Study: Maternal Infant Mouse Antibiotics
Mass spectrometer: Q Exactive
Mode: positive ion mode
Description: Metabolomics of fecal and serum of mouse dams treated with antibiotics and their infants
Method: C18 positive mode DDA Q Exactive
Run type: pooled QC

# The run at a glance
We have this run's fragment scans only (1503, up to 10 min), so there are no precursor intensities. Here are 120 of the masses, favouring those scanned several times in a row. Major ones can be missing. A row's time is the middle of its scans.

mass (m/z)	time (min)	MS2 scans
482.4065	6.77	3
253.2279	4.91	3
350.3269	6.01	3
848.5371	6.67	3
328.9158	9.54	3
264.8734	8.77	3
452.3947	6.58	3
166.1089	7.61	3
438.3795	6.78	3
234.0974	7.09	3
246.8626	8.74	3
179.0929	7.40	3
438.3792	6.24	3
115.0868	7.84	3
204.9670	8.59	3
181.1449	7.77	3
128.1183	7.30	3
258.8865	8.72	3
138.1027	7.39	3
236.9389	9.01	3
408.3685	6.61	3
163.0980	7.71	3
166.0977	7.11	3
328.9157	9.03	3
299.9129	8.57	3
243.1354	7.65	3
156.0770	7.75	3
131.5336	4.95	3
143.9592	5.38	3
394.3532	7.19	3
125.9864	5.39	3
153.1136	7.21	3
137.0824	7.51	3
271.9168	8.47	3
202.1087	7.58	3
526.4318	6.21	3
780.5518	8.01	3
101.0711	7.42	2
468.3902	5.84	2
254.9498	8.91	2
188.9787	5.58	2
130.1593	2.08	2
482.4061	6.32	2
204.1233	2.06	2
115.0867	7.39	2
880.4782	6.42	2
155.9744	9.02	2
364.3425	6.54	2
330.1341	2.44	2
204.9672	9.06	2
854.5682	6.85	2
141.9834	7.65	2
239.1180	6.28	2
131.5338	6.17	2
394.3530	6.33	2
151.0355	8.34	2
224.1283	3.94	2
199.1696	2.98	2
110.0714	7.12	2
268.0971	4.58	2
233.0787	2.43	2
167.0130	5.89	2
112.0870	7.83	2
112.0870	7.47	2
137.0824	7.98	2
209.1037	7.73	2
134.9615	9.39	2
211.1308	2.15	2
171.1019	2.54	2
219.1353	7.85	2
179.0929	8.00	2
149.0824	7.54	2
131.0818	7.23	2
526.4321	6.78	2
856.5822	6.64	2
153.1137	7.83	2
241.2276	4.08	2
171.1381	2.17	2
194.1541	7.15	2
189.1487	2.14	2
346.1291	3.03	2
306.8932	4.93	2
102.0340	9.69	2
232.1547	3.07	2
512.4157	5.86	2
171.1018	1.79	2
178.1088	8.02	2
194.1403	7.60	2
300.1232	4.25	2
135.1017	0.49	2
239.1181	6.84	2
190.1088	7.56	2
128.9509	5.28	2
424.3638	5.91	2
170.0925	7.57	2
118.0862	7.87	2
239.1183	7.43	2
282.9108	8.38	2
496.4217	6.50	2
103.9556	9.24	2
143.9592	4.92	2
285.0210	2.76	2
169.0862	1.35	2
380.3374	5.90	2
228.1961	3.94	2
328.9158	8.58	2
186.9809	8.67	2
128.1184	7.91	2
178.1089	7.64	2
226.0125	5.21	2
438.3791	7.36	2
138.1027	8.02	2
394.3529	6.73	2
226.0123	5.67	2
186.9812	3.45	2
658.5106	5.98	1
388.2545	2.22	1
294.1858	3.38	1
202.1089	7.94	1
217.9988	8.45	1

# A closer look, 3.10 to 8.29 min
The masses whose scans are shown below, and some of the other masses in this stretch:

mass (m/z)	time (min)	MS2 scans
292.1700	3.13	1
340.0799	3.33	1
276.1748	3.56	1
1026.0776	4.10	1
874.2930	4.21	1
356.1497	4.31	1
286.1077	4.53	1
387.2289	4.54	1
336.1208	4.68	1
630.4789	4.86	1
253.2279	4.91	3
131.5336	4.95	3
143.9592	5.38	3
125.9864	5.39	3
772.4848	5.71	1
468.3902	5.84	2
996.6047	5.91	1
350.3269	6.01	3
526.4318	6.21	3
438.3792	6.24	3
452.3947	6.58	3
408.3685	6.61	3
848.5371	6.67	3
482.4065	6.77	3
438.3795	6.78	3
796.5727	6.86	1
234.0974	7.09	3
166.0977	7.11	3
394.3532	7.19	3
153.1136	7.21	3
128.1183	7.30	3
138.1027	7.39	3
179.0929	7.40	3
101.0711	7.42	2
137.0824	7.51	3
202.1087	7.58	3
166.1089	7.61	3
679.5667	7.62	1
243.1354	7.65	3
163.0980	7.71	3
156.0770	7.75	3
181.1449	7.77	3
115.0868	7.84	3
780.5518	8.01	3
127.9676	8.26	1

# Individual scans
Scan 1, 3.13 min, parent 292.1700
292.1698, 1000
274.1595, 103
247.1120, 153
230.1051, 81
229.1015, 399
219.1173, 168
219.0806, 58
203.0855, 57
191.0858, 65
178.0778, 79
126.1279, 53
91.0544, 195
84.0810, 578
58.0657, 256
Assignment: Ion C20H22NO+, likely [M+H]+ of C20H21NO; structure open. Confidence 0.90. Class: Dibenzocycloheptenes.
Structure candidates for C20H21NO [M+H]+, most likely first:
CN(C)CCC=C1c2ccccc2C2OC2c2ccccc21: 0.24
CN(C)CCC=C1c2ccccc2CC(=O)c2ccccc21 (in silico): 0.14
none of these: 0.62
Peak formulas, by exact mass:
58.0657 C3H8N+
84.0810 C5H10N+
91.0544 C7H7+
126.1279 C8H16N+
178.0778 C14H10+•
191.0858 C15H11+
203.0855 C16H11+ (C4H11NO lost)
219.0806 C16H11O+ (C4H11N lost)
219.1173 C17H15+ (C3H7NO lost)
229.1015 C18H13+
247.1120 C18H15O+ (C2H7N lost)
274.1595 C20H20N+ (H2O lost)
292.1698 C20H22NO+ precursor

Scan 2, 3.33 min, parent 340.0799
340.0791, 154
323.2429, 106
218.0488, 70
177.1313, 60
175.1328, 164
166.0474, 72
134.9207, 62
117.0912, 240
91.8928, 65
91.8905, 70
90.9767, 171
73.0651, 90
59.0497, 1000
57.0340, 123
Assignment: Low-mass fragments fit 117.0912 C6H13O2+, 73.0651 C4H9O+, 59.0497 C3H7O+, 57.0340 C3H5O+. Formula candidates: C11H19NO9P+, score 0.12.

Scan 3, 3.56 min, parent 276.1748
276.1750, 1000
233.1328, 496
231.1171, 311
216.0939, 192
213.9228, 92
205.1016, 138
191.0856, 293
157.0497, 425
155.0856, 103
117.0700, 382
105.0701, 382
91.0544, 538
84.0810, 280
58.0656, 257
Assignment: Ion C20H22N+, likely [M+H]+ of C20H21N; structure open. Confidence 0.76. Class: Dibenzocycloheptenes.
Peak formulas, by exact mass:
58.0656 C3H8N+
84.0810 C5H10N+
91.0544 C7H7+
105.0701 C8H9+
117.0700 C9H9+
155.0856 C12H11+
191.0856 C15H11+ (C5H11N lost)
205.1016 C16H13+ (C4H9N lost)
216.0939 C17H12+•
231.1171 C18H15+ (C2H7N lost)
233.1328 C18H17+ (C2H5N lost)
276.1750 C20H22N+ precursor

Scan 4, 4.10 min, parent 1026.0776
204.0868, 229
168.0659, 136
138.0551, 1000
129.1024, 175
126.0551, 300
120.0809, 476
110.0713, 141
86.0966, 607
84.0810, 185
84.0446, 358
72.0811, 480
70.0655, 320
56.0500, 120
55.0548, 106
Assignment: Low-mass fragments fit 168.0659 C8H10NO3+, 138.0551 C7H8NO2+, 129.1024 C6H13N2O+, 126.0551 C6H8NO2+, 120.0809 C8H10N+, 110.0713 C5H8N3+, 86.0966 C5H12N+, 84.0810 C5H10N+, 84.0446 C4H6NO+, 72.0811 C4H10N+, 70.0655 C4H8N+, 56.0500 C3H6N+, 55.0548 C4H7+. Possible markers: 120.0809 (phenylalanine immonium), 86.0966 (leucine or isoleucine immonium), 84.0810 (lysine or pipecolate immonium).

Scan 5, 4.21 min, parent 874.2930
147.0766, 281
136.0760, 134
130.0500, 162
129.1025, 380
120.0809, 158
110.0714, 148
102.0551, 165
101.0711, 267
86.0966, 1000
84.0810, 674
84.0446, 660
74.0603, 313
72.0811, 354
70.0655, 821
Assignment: Low-mass fragments fit 147.0766 C5H11N2O3+, 136.0760 C8H10NO+, 130.0500 C5H8NO3+, 129.1025 C6H13N2O+, 120.0809 C8H10N+, 110.0714 C5H8N3+, 102.0551 C4H8NO2+, 101.0711 C4H9N2O+, 86.0966 C5H12N+, 84.0810 C5H10N+, 84.0446 C4H6NO+, 74.0603 C3H8NO+, 72.0811 C4H10N+, 70.0655 C4H8N+. Possible markers: 120.0809 (phenylalanine immonium), 86.0966 (leucine or isoleucine immonium), 84.0810 (lysine or pipecolate immonium).

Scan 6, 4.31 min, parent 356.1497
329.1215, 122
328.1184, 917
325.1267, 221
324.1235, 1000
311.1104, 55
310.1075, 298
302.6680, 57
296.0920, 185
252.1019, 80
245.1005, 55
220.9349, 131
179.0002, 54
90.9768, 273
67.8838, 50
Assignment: Ion formula probably C20H22NO5+. Confidence 0.83.
Peak formulas, by exact mass:
252.1019 C16H14NO2+
296.0920 C17H14NO4+ (C3H8O lost)
310.1075 C18H16NO4+ (C2H6O lost)
324.1235 C19H18NO4+ (CH4O lost)
328.1184 C18H18NO5+ (C2H4 lost)

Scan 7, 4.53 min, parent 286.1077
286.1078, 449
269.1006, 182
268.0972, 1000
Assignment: Likely Coumarin 343, O=C(O)c1cc2cc3c4c(c2oc1=O)CCCN4CCC3 (C16H15NO4, [M+H]+). Confidence 0.82. Class: Coumarins and derivatives.
Structure candidates for C16H15NO4 [M+H]+, most likely first:
Coumarin 343, O=C(O)c1cc2cc3c4c(c2oc1=O)CCCN4CCC3: 0.82
none of these: 0.18
Peak formulas, by exact mass:
268.0972 C16H14NO3+ (H2O lost)
286.1078 C16H16NO4+ precursor

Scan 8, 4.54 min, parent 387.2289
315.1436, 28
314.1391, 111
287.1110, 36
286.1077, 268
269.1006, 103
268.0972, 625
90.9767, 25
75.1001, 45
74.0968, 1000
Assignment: Ion C22H31N2O4+, likely [M+H]+ of C22H30N2O4; structure open. Confidence 0.90.
Peak formulas, by exact mass:
74.0968 C4H12N+
286.1077 C16H16NO4+
314.1391 C18H20NO4+ (C4H11N lost)

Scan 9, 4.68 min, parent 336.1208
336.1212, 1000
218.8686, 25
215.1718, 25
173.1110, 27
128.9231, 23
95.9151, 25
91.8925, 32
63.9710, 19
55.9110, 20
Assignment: Ion formula C18H19NNaO4+; adduct and structure open. Another ion of the same compound would help confirm this.

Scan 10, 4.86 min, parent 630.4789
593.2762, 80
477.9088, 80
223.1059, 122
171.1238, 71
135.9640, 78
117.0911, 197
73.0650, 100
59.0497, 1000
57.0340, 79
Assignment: Ion C31H68NO11+, likely [M+NH4]+ of C31H64O11; structure open. This scan alone may not settle the call. Confidence 0.76.
Structure candidates for C31H64O11 [M+NH4]+, most likely first:
CCCCCCCCCCCOCCOCCOCCOCCOCCOCCOCCOCCOCCOCCO: 0.25
CCCCCC(CCCCC)OCCOCCOCCOCCOCCOCCOCCOCCOCCOCCO: 0.05
none of these: 0.70
Peak formulas, by exact mass:
57.0340 C3H5O+
59.0497 C3H7O+
73.0650 C4H9O+
117.0911 C6H13O2+

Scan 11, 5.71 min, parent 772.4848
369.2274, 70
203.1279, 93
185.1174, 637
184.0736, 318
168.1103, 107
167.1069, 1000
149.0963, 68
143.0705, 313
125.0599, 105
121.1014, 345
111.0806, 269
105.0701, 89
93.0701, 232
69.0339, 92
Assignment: Low-mass fragments fit 167.1069 C10H15O2+, 149.0963 C10H13O+, 143.0705 C7H11O3+, 125.0599 C7H9O2+, 121.1014 C9H13+, 111.0806 C7H11O+, 105.0701 C8H9+, 93.0701 C7H9+, 69.0339 C4H5O+.

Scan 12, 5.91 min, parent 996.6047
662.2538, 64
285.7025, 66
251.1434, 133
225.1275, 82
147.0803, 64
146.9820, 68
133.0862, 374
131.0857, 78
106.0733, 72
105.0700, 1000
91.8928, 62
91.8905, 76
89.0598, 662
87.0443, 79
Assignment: Low-mass fragments fit 147.0803 C10H11O+, 133.0862 C6H13O3+, 131.0857 C10H11+, 105.0700 C8H9+, 89.0598 C4H9O2+, 87.0443 C4H7O2+. Possible markers: 133.0862 (polyethylene glycol unit), 89.0598 (polyethylene glycol unit).

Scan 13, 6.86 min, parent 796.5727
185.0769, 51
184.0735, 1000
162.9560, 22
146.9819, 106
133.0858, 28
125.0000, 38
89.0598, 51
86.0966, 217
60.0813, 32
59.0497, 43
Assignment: Low-mass fragments fit 89.0598 C4H9O2+, 86.0966 C5H12N+.

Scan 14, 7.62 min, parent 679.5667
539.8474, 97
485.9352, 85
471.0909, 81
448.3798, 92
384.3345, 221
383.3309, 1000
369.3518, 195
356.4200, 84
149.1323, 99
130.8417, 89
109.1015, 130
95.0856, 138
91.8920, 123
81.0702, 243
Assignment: Ion formula probably C45H75O4+. Confidence 0.80.
Peak formulas, by exact mass:
81.0702 C6H9+
95.0856 C7H11+
109.1015 C8H13+
149.1323 C11H17+
369.3518 C27H45+
383.3309 C27H43O+

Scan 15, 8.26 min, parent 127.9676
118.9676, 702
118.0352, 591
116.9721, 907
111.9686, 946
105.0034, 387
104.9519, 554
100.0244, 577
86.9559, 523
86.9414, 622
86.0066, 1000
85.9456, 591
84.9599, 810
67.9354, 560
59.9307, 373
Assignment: Likely inorganic or metal-containing ion. This scan alone may not settle the call. Confidence 0.78.

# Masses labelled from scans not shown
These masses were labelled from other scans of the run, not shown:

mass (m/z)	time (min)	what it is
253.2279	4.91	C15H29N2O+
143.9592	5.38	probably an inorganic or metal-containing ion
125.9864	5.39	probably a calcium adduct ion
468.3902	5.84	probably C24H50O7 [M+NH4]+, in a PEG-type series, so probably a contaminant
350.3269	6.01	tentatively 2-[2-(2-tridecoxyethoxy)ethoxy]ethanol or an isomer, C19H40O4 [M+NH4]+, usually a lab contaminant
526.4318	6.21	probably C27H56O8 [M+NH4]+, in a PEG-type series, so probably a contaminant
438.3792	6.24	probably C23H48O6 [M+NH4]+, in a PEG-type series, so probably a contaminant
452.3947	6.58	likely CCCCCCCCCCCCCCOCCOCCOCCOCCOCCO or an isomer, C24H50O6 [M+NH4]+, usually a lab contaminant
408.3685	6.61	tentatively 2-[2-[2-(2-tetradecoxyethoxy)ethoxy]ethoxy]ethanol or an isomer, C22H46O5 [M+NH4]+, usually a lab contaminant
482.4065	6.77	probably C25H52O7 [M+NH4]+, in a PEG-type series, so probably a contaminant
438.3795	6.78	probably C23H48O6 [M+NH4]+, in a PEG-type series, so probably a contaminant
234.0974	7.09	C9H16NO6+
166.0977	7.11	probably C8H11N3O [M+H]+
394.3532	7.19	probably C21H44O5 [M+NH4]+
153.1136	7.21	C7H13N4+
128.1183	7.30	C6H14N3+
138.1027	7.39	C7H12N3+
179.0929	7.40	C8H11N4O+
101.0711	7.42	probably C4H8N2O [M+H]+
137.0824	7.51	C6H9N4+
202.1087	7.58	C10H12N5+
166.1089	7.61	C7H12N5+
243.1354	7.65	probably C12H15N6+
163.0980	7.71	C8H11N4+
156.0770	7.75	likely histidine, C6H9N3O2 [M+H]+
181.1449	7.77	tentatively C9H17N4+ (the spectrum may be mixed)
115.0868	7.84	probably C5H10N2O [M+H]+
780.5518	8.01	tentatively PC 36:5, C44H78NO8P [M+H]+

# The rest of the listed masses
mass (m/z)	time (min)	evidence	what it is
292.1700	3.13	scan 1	probably C20H21NO [M+H]+
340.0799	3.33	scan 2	unknown
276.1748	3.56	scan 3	probably C20H21N [M+H]+
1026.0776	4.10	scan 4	unknown
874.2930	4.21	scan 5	unknown
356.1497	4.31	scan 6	tentatively C20H22NO5+
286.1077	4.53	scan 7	likely Coumarin 343, C16H15NO4 [M+H]+, usually a lab contaminant
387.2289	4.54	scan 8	probably C22H30N2O4 [M+H]+
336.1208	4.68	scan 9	probably C18H19NNaO4+
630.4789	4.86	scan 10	probably C31H64O11 [M+NH4]+
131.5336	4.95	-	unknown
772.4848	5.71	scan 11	unknown
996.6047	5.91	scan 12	unknown
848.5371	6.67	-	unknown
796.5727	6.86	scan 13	unknown
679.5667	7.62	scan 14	tentatively C45H75O4+
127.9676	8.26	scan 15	probably an inorganic or metal-containing ion